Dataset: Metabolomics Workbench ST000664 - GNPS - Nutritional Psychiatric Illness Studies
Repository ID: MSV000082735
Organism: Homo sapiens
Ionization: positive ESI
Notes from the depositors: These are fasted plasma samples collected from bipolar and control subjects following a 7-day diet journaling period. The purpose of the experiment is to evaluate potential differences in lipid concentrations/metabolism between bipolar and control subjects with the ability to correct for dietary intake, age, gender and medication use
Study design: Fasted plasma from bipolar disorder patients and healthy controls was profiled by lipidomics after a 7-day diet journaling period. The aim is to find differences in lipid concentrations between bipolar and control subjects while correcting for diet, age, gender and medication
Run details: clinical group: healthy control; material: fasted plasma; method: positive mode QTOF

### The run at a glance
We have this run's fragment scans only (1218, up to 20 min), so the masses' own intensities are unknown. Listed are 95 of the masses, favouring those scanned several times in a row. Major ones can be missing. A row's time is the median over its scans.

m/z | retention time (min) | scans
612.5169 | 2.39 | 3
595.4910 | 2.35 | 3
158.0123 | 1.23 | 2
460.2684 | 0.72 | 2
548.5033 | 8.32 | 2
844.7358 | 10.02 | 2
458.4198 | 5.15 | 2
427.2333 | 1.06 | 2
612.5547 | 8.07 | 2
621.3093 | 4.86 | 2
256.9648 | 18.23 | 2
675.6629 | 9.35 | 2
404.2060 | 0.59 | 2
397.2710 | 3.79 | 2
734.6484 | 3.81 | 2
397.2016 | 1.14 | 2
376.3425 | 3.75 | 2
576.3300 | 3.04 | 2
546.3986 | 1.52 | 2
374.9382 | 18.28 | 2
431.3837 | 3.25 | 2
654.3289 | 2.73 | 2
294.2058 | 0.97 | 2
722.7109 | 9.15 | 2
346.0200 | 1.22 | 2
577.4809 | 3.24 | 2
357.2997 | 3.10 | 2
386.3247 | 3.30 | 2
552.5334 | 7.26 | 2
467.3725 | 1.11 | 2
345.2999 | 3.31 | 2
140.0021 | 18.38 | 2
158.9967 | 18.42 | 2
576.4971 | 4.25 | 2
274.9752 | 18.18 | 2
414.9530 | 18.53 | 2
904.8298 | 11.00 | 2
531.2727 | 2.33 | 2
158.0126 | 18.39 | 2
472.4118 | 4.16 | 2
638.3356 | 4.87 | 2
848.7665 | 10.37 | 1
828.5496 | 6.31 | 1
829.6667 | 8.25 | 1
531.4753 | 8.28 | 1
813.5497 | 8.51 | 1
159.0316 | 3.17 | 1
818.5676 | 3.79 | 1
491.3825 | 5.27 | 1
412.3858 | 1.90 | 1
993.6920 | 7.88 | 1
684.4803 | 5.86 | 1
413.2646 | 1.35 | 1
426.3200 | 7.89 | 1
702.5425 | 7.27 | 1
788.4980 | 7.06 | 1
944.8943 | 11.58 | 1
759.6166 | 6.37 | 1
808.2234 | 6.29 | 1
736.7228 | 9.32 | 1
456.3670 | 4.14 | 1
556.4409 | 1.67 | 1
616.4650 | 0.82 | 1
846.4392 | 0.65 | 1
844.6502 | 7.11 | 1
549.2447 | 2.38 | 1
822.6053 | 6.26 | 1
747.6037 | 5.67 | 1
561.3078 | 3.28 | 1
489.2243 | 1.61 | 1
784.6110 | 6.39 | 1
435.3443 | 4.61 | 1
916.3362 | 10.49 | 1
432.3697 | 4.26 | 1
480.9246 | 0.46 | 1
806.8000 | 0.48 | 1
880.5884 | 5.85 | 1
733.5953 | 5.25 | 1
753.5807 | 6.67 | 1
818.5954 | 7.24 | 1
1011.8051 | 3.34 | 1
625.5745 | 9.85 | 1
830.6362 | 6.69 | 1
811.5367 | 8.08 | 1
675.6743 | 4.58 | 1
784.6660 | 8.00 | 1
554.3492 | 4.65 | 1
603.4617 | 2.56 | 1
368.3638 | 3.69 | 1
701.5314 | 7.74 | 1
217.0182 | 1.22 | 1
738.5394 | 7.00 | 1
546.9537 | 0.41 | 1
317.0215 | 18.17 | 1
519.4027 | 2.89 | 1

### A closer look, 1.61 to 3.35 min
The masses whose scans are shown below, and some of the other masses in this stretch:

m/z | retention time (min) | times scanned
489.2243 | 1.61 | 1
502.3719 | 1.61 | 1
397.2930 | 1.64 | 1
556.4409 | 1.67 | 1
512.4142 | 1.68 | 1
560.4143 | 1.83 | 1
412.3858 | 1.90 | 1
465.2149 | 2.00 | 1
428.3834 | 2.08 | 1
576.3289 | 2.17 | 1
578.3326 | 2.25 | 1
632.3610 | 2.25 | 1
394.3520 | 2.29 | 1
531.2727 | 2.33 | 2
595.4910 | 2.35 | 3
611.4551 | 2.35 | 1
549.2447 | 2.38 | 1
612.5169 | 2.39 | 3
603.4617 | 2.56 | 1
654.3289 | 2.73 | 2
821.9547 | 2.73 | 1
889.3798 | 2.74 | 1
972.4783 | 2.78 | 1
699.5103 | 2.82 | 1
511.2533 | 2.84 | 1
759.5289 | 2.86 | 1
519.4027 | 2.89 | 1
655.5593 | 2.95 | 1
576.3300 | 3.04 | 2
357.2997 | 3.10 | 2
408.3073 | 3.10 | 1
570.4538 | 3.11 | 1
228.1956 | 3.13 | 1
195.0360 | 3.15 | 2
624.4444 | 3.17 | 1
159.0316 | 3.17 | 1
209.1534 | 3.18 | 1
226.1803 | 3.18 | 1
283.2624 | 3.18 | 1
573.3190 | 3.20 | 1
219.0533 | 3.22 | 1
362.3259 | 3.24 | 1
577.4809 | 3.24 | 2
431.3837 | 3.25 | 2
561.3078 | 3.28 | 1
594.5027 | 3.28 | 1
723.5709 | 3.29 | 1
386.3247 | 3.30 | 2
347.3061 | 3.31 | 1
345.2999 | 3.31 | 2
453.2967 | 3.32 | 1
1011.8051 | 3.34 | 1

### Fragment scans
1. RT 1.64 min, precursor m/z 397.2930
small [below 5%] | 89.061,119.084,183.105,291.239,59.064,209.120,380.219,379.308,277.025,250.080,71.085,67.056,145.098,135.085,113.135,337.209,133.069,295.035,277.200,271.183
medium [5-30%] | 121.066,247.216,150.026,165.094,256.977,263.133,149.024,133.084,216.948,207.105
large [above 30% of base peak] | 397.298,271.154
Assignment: The ion is C23H41O5+. This ion alone may not settle the call.
Peak formulas, by exact mass: 397.298 = precursor; 271.154 = C14H23O5+; 149.024 = C8H5O3+; 121.066 = C8H9O+

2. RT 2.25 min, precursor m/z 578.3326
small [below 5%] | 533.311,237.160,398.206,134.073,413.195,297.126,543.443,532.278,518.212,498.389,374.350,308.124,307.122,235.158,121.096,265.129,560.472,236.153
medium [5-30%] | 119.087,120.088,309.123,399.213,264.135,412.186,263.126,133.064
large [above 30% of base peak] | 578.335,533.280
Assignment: Precursor loses C2H7N to 533.280. Small ions: 119.087 C9H11+.

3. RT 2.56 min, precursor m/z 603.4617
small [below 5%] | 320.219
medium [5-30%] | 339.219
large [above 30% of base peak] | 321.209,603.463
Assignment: Candidate ion formulas, none certain: C37H63O6+, score 0.26.

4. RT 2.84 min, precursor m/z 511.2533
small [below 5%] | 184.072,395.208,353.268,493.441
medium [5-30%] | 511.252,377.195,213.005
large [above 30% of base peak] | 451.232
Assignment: Candidate ion formulas, none certain: C26H39O10+, score 0.29.

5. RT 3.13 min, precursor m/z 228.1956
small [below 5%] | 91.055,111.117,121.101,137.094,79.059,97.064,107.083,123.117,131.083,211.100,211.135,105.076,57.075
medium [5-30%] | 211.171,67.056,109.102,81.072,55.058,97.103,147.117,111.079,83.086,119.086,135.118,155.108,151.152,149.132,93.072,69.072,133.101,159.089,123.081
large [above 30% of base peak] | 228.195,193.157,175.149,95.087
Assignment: The ion is C13H26NO2+.

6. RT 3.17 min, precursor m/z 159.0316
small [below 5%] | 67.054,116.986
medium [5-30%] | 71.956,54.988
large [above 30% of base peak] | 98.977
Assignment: Reads as inorganic or metal-containing ion.

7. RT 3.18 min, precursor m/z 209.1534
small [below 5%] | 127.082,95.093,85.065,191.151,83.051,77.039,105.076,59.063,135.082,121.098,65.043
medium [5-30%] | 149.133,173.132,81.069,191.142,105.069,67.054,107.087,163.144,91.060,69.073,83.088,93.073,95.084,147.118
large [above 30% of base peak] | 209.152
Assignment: Precursor loses C2H4O2 to 149.133. Small ions: 149.133 C11H17+, 107.087 C8H11+, 77.039 C6H5+, 67.054 C5H7+.

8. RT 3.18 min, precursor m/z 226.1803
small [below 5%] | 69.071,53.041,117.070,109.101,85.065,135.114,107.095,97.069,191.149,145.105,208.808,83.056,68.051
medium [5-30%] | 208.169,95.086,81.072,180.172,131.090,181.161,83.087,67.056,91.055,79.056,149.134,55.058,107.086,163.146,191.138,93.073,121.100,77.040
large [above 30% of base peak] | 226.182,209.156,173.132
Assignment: Ion C13H24NO2+, likely [M+H]+ of C13H23NO2; structure open. A better scan would help confirm this.
Peak formulas, by exact mass: 226.182 = precursor; 209.156 = C13H21O2+; 208.169 = C13H22NO+; 173.132 = C13H17+; 149.134 = C11H17+; 117.070 = C9H9+; 109.101 = C8H13+; 107.086 = C8H11+; 95.086 = C7H11+; 91.055 = C7H7+; 85.065 = C5H9O+

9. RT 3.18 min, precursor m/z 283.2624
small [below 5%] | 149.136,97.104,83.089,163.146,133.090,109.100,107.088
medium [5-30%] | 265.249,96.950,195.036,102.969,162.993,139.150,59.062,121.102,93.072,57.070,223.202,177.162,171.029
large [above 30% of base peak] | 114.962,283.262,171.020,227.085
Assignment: The ion is C18H35O2+. May be an in-source fragment. Some main peaks are unassigned, so the spectrum may be mixed.

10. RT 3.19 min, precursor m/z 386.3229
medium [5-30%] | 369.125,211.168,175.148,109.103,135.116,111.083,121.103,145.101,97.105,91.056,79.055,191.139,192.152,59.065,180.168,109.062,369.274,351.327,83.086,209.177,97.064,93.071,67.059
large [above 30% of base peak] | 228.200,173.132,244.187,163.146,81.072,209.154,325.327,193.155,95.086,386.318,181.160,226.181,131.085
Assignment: Small ions: 145.101 C11H13+, 95.086 C7H11+, 93.071 C7H9+, 83.086 C6H11+, 79.055 C6H7+.

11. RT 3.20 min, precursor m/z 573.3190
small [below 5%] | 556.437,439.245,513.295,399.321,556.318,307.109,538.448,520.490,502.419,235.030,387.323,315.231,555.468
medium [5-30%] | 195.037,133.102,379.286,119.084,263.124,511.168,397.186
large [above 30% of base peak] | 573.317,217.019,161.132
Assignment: Small ions: 161.132 C12H17+, 133.102 C10H13+.

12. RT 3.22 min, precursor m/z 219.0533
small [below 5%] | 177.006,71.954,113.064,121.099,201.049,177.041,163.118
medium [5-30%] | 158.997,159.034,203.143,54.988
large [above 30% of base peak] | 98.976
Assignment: Reads as metal adduct ion.

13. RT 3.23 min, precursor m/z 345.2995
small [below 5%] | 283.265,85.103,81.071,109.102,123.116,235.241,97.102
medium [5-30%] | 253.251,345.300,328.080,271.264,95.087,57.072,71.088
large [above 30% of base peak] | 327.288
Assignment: The ion is C20H41O4+. A better scan would help confirm this.

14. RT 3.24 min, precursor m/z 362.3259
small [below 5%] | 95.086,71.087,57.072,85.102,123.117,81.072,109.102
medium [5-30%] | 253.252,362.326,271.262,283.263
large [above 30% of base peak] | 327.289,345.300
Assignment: Likely the lipid MG 17:0 (C20H40O4, [M+NH4]+).
Peak formulas, by exact mass: 362.326 = precursor; 345.300 = C20H41O4+; 327.289 = C20H39O3+; 283.263 = C18H35O2+; 271.262 = C17H35O2+; 253.252 = C17H33O+; 95.086 = C7H11+

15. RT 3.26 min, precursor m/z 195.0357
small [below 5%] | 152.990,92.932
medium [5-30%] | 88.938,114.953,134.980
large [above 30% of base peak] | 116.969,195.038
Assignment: Reads as inorganic or metal-containing ion.

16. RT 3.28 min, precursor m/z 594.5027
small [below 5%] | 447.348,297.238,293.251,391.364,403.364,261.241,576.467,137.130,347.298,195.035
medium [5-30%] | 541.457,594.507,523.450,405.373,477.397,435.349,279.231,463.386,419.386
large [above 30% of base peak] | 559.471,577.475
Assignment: Ion C36H68NO5+, likely [M+NH4]+ of C36H64O5; structure open.
Peak formulas, by exact mass: 594.507 = precursor; 559.471 = C36H63O4+; 523.450 = C36H59O2+; 477.397 = C30H53O4+; 435.349 = C27H47O4+; 405.373 = C27H49O2+; 279.231 = C18H31O2+

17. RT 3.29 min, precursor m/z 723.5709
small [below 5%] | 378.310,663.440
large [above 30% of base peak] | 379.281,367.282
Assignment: Candidate ion formulas, none certain: C38H79N2O10+, score 0.71. The first would be C38H75NO10 as [M+NH4]+. Under C38H79N2O10+: peaks explained: 379.281 C18H39N2O6+, 367.282 C17H39N2O6+.

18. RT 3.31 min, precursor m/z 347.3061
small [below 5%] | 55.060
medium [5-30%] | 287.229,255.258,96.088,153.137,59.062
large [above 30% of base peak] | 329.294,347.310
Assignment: Best ion formula, uncertain: C20H44O2P+. A better scan would help confirm this.

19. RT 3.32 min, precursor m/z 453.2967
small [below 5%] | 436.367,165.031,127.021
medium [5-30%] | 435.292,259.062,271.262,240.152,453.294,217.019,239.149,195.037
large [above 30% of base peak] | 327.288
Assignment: Ion C22H46O7P+, likely [M+H]+ of C22H45O7P; structure open.
Ranked candidates for C22H45O7P [M+H]+: 0.16 CCCCCCCCCCCCCCCCC(=O)OCC(O)COP(=O)(OC)OC (in silico); 0.84 something else
Peak formulas, by exact mass: 453.294 = precursor; 327.288 = C20H39O3+; 271.262 = C17H35O2+; 240.152 = C17H20O+•

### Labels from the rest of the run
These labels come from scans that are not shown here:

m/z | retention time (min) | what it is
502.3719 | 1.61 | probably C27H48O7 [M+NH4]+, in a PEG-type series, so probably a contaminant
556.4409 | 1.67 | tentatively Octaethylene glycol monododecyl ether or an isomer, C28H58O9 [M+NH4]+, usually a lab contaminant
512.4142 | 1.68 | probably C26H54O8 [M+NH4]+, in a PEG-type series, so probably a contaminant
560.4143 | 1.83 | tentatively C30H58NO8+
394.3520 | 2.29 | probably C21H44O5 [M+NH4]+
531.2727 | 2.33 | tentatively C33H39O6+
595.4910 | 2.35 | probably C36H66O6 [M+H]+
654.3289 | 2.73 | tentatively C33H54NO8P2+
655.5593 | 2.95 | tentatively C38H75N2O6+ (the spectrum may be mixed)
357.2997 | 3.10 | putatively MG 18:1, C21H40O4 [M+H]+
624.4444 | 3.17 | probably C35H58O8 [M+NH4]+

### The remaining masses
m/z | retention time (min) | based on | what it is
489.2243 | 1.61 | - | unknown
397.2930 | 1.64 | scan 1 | probably C23H41O5+
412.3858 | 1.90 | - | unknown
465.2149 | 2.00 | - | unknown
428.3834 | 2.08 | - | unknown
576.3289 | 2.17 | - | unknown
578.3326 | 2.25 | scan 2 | unknown
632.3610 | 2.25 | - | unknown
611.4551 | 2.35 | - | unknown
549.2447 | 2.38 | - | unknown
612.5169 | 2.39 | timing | probably [M+NH4]+ of the molecule that gives 595.4910 (C36H66O6)
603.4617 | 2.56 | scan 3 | unknown
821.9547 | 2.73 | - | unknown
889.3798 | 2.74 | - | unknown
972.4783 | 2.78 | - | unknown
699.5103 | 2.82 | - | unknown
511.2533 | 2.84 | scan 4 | unknown
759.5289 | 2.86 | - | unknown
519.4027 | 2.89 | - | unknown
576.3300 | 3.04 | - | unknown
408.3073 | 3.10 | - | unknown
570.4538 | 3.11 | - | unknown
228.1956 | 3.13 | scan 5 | probably C13H26NO2+
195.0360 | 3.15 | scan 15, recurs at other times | probably an inorganic or metal-containing ion (perhaps background, or a peak's tail)
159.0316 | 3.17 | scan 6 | probably an inorganic or metal-containing ion
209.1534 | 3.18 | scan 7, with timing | probably [M+H-NH3]+ of the molecule that gives 226.1803 (C13H23NO2)
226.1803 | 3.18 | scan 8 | probably C13H23NO2 [M+H]+
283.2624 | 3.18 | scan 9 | probably C18H35O2+ (the spectrum may be mixed)
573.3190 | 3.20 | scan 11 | unknown
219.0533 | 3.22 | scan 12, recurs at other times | probably a metal adduct ion (perhaps background, or a peak's tail)
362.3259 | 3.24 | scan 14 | likely MG 17:0, C20H40O4 [M+NH4]+
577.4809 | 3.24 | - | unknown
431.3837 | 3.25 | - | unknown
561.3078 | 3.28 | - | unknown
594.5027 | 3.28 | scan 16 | probably C36H64O5 [M+NH4]+
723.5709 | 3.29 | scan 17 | unknown
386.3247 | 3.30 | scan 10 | unknown
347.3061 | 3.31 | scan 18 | tentatively C20H44O2P+
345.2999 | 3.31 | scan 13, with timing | probably [M+H]+ of the molecule that gives 362.3259 (likely MG 17:0)
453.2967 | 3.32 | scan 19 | probably C22H45O7P [M+H]+
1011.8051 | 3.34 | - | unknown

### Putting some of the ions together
- At 2.35 min, 2 masses probably come from one molecule, C36H66O6: 595.4910 [M+H]+ and 612.5169 [M+NH4]+.
- At 3.18 min, 2 masses probably come from one molecule, C13H23NO2: 226.1803 [M+H]+ and 209.1534 [M+H-NH3]+.
- At 3.24 min, 2 masses probably come from one molecule, likely MG 17:0 (C20H40O4): 362.3259 [M+NH4]+ and 345.2999 [M+H]+.